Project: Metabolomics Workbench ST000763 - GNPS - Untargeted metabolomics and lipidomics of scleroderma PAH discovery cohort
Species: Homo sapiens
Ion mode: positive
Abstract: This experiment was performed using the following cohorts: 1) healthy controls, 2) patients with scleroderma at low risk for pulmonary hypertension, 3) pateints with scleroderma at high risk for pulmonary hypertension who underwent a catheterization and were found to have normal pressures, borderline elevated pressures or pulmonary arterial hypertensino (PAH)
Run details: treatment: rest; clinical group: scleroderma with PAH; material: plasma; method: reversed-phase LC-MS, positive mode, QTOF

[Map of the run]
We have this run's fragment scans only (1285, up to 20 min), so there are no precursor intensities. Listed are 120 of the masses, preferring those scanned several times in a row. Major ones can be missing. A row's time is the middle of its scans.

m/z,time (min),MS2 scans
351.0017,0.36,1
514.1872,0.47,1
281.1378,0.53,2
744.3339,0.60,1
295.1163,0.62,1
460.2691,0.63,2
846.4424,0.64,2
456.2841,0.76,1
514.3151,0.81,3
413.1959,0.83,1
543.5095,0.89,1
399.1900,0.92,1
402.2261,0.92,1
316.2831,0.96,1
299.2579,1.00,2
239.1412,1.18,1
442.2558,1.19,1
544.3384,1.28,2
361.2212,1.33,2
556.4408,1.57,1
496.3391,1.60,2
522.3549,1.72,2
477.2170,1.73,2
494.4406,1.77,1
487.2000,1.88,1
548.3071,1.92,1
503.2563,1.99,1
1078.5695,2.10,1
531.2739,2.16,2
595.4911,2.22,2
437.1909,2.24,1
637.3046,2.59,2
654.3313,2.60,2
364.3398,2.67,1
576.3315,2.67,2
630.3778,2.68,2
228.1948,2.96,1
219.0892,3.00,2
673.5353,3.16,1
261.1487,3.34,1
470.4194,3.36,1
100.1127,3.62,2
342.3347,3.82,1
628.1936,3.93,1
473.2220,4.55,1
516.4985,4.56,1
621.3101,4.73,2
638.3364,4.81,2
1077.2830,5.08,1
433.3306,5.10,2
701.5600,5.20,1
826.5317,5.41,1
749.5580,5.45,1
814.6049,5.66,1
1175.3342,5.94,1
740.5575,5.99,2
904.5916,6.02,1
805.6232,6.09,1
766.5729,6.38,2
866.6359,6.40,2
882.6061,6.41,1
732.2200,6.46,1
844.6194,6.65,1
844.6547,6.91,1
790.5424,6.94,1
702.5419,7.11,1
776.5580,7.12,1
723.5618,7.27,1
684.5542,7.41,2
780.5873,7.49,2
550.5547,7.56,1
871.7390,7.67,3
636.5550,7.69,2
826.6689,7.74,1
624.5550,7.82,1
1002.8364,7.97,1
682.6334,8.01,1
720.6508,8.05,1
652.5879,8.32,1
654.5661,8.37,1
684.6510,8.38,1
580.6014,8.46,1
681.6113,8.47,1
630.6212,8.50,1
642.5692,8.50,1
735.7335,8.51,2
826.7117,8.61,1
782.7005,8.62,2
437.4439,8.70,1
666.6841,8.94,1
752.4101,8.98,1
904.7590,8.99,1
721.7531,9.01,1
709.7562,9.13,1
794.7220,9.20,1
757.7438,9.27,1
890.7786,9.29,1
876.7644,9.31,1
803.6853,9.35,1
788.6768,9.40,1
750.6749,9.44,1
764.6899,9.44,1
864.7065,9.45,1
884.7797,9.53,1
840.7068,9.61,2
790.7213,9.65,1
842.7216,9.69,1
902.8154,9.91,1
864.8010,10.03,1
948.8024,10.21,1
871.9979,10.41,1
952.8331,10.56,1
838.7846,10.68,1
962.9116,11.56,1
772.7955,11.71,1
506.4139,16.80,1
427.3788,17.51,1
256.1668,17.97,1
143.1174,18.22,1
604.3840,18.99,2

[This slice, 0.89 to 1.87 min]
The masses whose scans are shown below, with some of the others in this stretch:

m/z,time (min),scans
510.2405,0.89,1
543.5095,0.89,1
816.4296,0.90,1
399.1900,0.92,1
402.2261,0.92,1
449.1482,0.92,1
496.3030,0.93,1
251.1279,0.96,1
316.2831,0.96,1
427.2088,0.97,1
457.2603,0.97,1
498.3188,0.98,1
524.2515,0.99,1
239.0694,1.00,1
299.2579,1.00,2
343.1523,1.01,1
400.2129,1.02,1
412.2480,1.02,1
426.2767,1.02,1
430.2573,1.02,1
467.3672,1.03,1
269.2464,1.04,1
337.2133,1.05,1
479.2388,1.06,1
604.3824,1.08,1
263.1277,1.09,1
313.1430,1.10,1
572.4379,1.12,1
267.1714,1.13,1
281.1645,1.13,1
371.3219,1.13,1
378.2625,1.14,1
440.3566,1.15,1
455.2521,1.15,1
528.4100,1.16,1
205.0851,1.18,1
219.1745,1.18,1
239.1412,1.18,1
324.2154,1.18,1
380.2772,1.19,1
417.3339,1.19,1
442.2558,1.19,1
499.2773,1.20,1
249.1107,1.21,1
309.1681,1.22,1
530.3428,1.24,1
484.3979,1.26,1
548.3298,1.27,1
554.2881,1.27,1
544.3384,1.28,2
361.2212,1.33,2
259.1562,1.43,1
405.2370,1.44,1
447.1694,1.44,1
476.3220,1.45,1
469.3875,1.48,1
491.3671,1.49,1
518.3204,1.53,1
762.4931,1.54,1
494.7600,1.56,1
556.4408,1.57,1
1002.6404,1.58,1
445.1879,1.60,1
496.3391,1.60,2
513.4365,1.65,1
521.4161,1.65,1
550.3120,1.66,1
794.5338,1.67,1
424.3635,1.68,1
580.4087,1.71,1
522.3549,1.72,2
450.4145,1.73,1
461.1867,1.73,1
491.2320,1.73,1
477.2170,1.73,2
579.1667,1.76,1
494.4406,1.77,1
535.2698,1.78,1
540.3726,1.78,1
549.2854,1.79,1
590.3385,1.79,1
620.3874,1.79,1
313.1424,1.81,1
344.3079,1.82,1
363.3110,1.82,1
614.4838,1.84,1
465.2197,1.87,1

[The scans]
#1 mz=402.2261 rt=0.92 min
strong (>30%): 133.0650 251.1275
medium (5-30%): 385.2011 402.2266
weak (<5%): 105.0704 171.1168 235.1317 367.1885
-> Ion formula probably C23H32NO5+.
Annotated peaks:
- 133.0650 = C9H9O+
- 235.1317 = C14H19O3+
- 251.1275 = C14H19O4+
- 385.2011 = C23H29O5+
- 402.2266 = C23H32NO5+ (precursor)

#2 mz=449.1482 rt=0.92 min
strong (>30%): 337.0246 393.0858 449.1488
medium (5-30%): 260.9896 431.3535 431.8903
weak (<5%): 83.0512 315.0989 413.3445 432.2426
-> Ion formula probably C19H31O8P2+. A better scan would help confirm this.
Annotated peaks:
- 337.0246 = C11H15O8P2+
- 393.0858 = C15H23O8P2+
- 449.1488 = C19H31O8P2+ (precursor)
Structure candidates for C19H30O8P2 [M+H]+, most likely first:
- 0.32 CC(C)(C)c1ccc(OP2(=O)OCC3(COP(=O)(O)OC3)CO2)c(C(C)(C)C)c1
- 0.68 something else

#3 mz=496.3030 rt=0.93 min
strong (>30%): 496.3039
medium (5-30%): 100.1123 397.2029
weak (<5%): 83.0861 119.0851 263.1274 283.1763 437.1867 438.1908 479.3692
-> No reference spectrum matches. Tentative formulas, best first: C23H47NO8P+, score 0.44. Small ions: 119.0851 C9H11+, 100.1123 C6H14N+, 83.0861 C6H11+.

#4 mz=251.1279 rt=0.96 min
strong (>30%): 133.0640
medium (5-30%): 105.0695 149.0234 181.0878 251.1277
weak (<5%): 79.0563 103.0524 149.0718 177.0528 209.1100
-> Likely formula C14H18O4 ([M+H]+, ion C14H19O4+). A better scan would help confirm this.
Annotated peaks:
- 105.0695 = C8H9+
- 133.0640 = C9H9O+
- 149.0234 = C8H5O3+
- 251.1277 = C14H19O4+ (precursor)
Structure candidates for C14H18O4 [M+H]+, most likely first:
- 0.13 2-methylpropanoyloxymethyl 4-ethylbenzoate, CCc1ccc(C(=O)OCOC(=O)C(C)C)cc1
- 0.87 something else

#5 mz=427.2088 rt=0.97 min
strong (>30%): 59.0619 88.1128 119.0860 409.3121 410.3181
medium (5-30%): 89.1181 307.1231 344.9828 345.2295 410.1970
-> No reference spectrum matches. No formula scored well. Small ions: 119.0860 C9H11+, 88.1128 C5H14N+.

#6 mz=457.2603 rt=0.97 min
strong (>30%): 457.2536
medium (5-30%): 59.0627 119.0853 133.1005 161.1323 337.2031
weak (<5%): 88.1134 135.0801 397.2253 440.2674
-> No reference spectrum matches. Tentative formulas, best first: C28H33N4O2+, score 0.28. Small ions: 161.1323 C12H17+, 133.1005 C10H13+, 119.0853 C9H11+.

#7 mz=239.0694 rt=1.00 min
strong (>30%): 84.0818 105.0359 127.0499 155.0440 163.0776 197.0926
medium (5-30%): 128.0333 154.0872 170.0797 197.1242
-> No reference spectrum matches. No formula scored well.

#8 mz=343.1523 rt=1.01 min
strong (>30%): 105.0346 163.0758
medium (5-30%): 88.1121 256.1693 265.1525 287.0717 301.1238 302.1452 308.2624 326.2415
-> Likely Di(propylene glycol) dibenzoate, CC(COCC(C)OC(=O)c1ccccc1)OC(=O)c1ccccc1 or a close isomer (C20H22O5, [M+H]+). A better scan would help confirm this.
Annotated peaks:
- 163.0758 = C10H11O2+
Structure candidates for C20H22O5 [M+H]+, most likely first:
- 0.33 Di(propylene glycol) dibenzoate, CC(COCC(C)OC(=O)c1ccccc1)OC(=O)c1ccccc1
- 0.05 2-(2-benzoyloxypropoxy)propyl benzoate, CC(COC(=O)c1ccccc1)OCC(C)OC(=O)c1ccccc1
- 0.04 3-(3-benzoyloxypropoxy)propyl benzoate, O=C(OCCCOCCCOC(=O)c1ccccc1)c1ccccc1
- 0.58 something else

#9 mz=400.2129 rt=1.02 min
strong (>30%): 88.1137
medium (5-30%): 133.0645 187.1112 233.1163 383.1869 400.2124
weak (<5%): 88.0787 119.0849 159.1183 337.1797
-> Ion formula probably C23H30NO5+. Much of the strong signal is not assigned to this ion.

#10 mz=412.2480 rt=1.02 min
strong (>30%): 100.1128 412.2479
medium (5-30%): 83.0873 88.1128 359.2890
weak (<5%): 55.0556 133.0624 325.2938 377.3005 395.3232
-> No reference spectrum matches. Tentative formulas, best first: C25H34NO4+, score 0.34. Small ions: 100.1128 C6H14N+, 88.1128 C5H14N+.

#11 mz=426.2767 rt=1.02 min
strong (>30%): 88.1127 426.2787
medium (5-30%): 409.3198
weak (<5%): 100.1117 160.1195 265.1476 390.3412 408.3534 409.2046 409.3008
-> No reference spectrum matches. No formula scored well. Small ions: 100.1117 C6H14N+, 88.1127 C5H14N+.

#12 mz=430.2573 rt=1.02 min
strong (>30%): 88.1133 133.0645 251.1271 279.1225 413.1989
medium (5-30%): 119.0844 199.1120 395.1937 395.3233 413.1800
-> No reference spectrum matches. No formula scored well.

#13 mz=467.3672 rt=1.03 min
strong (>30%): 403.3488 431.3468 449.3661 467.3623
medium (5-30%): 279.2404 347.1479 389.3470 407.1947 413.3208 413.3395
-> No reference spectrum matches. No formula scored well. Mass differences fit 2 H2O to 431.3468.

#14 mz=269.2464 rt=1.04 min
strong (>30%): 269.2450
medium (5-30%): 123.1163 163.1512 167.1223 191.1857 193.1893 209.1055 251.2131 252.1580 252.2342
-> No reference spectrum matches. No formula scored well. Small ions: 123.1163 C9H15+.

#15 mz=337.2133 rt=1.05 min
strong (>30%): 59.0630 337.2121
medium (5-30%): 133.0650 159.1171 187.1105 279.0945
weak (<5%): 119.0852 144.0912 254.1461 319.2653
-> Ion formula probably C18H34KO3+. Another ion of the same compound would help confirm this.

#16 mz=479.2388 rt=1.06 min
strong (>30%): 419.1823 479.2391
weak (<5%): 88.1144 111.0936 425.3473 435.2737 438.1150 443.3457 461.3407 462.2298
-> Ion formula probably C27H36NaO6+. A better scan would help confirm this.
Annotated peaks:
- 419.1823 = C24H28NaO5+
- 479.2391 = C27H36NaO6+ (precursor)

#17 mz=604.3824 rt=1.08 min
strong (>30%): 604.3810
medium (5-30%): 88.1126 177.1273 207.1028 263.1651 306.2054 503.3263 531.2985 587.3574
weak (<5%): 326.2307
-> Ion formula probably C34H54NO8+. Class: Benzene and substituted derivatives.
Annotated peaks:
- 177.1273 = C12H17O+
- 263.1651 = C16H23O3+
- 306.2054 = C18H28NO3+
- 326.2307 = C18H32NO4+
- 503.3263 = C29H45NO6+•
- 587.3574 = C34H51O8+
- 604.3810 = C34H54NO8+ (precursor)

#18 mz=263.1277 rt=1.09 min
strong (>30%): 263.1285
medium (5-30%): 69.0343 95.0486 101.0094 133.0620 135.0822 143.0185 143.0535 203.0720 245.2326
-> Ion formula probably C15H19O4+.

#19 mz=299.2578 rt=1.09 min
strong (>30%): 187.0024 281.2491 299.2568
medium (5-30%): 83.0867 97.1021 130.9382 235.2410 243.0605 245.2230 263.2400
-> The ion is C18H35O3+. A better scan would help confirm this.
Annotated peaks:
- 97.1021 = C7H13+
- 235.2410 = C17H31+
- 281.2491 = C18H33O2+
- 299.2568 = C18H35O3+ (precursor)
Structure candidates for C18H34O3 [M+H]+, most likely first:
- 0.25 FA 18:1+1O, CCCCCCCCC1OC1CCCCCCCC(=O)O
- 0.16 10-Oxooctadecanoic acid, CCCCCCCCC(=O)CCCCCCCCC(=O)O
- 0.03 4-Oxooctadecanoic acid, CCCCCCCCCCCCCCC(=O)CCC(=O)O
- 0.56 something else

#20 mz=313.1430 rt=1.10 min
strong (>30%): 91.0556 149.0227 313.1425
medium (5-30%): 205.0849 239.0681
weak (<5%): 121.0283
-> Likely Benzyl butyl phthalate, CCCCOC(=O)c1ccccc1C(=O)OCc1ccccc1 or a close isomer (C19H20O4, [M+H]+). Class: Benzene and substituted derivatives.
Annotated peaks:
- 149.0227 = C8H5O3+
- 205.0849 = C12H13O3+
- 313.1425 = C19H21O4+ (precursor)
Structure candidates for C19H20O4 [M+H]+, most likely first:
- 0.45 Benzyl butyl phthalate, CCCCOC(=O)c1ccccc1C(=O)OCc1ccccc1
- 0.55 something else

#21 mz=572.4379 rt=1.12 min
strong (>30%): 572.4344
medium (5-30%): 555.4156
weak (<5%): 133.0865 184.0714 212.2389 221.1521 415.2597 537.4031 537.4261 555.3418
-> Ion formula probably C28H62NO10+. A better scan would help confirm this.

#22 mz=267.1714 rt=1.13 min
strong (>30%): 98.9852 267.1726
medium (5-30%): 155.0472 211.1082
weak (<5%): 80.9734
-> The ion is C12H28O4P+. May be an in-source fragment.

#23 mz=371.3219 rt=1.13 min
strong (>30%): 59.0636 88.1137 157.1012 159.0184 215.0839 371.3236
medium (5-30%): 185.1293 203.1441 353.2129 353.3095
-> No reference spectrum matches. No formula scored well. Small ions: 157.1012 C12H13+.

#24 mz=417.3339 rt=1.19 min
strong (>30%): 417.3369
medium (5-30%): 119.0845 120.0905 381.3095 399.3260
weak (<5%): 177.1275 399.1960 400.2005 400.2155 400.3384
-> The ion is C27H45O3+. A better scan would help confirm this.

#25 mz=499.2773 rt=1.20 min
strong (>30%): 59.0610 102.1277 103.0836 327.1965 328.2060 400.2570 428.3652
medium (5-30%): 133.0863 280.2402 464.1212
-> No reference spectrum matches. No formula scored well. Small ions: 133.0863 C6H13O3+, 102.1277 C6H16N+, 59.0610 C2H7N2+.

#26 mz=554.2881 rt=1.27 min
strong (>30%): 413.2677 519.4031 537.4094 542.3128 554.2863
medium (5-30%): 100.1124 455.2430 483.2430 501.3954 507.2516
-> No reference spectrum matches. No formula scored well. Mass differences fit C2H8NO4P to 413.2677. Small ions: 100.1124 C6H14N+.

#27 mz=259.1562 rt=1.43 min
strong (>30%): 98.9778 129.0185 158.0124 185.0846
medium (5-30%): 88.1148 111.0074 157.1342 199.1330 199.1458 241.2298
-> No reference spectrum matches. No formula scored well. Small ions: 157.1342 C8H17N2O+.

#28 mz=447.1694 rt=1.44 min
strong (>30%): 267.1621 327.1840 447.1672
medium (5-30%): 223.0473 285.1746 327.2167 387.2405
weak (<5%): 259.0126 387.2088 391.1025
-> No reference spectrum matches. Tentative formulas, best first: C21H27N4O5S+, score 0.20.

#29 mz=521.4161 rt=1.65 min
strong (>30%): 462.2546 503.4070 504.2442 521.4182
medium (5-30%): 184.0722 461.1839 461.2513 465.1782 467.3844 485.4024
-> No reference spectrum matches. No formula scored well. Mass differences fit H2O to 503.4070, 3 H2O to 467.3844.

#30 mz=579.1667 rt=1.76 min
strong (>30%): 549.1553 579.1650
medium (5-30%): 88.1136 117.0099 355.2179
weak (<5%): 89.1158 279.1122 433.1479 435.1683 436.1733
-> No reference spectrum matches. No formula scored well. Mass differences fit CH2O to 549.1553.

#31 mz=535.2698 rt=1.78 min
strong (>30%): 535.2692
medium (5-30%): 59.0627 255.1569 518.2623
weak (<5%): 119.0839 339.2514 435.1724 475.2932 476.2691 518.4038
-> Ion formula probably C30H40NaO7+. A better scan would help confirm this.

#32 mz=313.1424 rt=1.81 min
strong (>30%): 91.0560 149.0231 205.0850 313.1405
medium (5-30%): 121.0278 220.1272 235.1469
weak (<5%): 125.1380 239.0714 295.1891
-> Likely Benzyl butyl phthalate, CCCCOC(=O)c1ccccc1C(=O)OCc1ccccc1 or a close isomer (C19H20O4, [M+H]+). Class: Benzene and substituted derivatives. A better scan would help confirm this.
Annotated peaks:
- 121.0278 = C7H5O2+
- 149.0231 = C8H5O3+
- 205.0850 = C12H13O3+
- 235.1469 = C18H19+
- 239.0714 = C15H11O3+
- 313.1405 = C19H21O4+ (precursor)

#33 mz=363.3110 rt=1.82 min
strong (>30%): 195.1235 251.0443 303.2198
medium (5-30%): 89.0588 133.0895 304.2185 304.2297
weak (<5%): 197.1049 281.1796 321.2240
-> Ion formula probably C20H43O5+.

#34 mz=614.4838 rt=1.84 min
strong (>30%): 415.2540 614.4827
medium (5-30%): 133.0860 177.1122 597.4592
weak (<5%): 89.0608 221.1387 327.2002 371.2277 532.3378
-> Likely formula C31H64O10 ([M+NH4]+, ion C31H68NO10+).
Annotated peaks:
- 133.0860 = C6H13O3+
- 177.1122 = C8H17O4+
- 221.1387 = C10H21O5+
- 371.2277 = C16H35O9+
- 415.2540 = C18H39O10+
- 597.4592 = C31H65O10+
- 614.4827 = C31H68NO10+ (precursor)
Structure candidates for C31H64O10 [M+NH4]+, most likely first:
- 0.05 CCCCCCCCCCCCCOCCOCCOCCOCCOCCOCCOCCOCCOCCO
- 0.05 CCCCCCCC(CCCCC)OCCOCCOCCOCCOCCOCCOCCOCCOCCO
- 0.03 CCCCCCCCCCCC(C)OCCOCCOCCOCCOCCOCCOCCOCCOCCO (in silico)
- 0.87 something else

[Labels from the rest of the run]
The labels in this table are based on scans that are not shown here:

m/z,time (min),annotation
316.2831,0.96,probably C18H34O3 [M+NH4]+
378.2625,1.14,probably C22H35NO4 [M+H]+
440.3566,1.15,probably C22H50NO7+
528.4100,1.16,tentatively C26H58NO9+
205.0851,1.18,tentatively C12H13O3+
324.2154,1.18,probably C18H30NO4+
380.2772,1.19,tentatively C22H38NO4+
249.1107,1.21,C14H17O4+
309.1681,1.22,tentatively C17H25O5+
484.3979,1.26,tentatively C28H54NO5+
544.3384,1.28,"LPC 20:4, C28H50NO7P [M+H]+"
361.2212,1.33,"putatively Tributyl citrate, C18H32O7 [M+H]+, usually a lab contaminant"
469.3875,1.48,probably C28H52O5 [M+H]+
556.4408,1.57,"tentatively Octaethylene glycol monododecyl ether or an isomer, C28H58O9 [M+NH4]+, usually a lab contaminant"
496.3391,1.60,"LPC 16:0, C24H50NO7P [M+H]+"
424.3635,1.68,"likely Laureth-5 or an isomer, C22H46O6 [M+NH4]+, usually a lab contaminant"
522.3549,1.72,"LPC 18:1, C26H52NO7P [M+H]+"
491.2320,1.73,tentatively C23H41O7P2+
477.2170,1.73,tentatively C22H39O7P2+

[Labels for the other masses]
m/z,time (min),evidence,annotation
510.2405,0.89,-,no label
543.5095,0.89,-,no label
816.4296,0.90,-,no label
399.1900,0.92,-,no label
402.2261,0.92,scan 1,tentatively C23H32NO5+
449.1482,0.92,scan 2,tentatively C19H31O8P2+
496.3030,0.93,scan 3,no label
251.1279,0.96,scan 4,probably C14H18O4 [M+H]+
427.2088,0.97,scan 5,no label
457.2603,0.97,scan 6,no label
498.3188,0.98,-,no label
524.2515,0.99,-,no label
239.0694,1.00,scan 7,no label
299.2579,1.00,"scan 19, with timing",probably [M+H]+ of the molecule that gives 316.2831 (C18H34O3)
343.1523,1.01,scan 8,"likely Di(propylene glycol) dibenzoate or an isomer, C20H22O5 [M+H]+, usually a lab contaminant"
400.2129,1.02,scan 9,tentatively C23H30NO5+ (the spectrum may be mixed)
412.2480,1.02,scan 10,no label
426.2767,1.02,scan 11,no label
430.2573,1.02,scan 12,no label
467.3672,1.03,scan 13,no label
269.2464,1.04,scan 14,no label
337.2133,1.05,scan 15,tentatively C18H34KO3+
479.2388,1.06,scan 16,tentatively C27H36NaO6+
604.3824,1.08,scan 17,tentatively C34H54NO8+
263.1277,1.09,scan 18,tentatively C15H19O4+
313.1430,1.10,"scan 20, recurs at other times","likely Benzyl butyl phthalate or an isomer, C19H20O4 [M+H]+, usually a lab contaminant (perhaps background, or a peak's tail)"
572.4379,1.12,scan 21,tentatively C28H62NO10+
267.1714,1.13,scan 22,probably C12H28O4P+
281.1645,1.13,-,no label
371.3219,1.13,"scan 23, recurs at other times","no label (perhaps background, or a peak's tail)"
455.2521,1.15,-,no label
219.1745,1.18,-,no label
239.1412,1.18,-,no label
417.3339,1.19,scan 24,probably C27H45O3+
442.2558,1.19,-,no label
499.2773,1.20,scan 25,no label
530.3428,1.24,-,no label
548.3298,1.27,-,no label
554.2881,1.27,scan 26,no label
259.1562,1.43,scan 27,no label
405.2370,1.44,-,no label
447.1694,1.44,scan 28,no label
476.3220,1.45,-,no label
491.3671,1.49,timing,probably [M+Na]+ of the molecule that gives 469.3875 (C28H52O5)
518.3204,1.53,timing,probably [M+Na]+ of the molecule that gives 496.3391 (LPC 16:0)
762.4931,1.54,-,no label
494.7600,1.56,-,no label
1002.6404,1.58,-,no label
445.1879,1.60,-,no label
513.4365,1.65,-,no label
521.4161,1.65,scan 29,no label
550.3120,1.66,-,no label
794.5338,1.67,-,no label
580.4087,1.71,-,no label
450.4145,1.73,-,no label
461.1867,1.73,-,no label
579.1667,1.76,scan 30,no label
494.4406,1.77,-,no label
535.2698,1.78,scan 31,tentatively C30H40NaO7+
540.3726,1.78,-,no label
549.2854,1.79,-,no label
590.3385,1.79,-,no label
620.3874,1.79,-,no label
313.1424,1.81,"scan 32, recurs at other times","likely Benzyl butyl phthalate or an isomer, C19H20O4 [M+H]+, usually a lab contaminant (perhaps background, or a peak's tail)"
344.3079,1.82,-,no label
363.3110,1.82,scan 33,tentatively C20H43O5+
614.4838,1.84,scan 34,"probably C31H64O10 [M+NH4]+, in a PEG-type series, so probably a contaminant"
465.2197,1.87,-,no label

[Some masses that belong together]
- At 0.96 min, 2 masses probably come from one molecule, C18H34O3: 316.2831 [M+NH4]+ and 299.2579 [M+H]+.
- At 1.48 min, 2 masses probably come from one molecule, C28H52O5: 469.3875 [M+H]+ and 491.3671 [M+Na]+.
- At 1.60 min, 2 masses probably come from one molecule, LPC 16:0 (C24H50NO7P): 496.3391 [M+H]+ and 518.3204 [M+Na]+.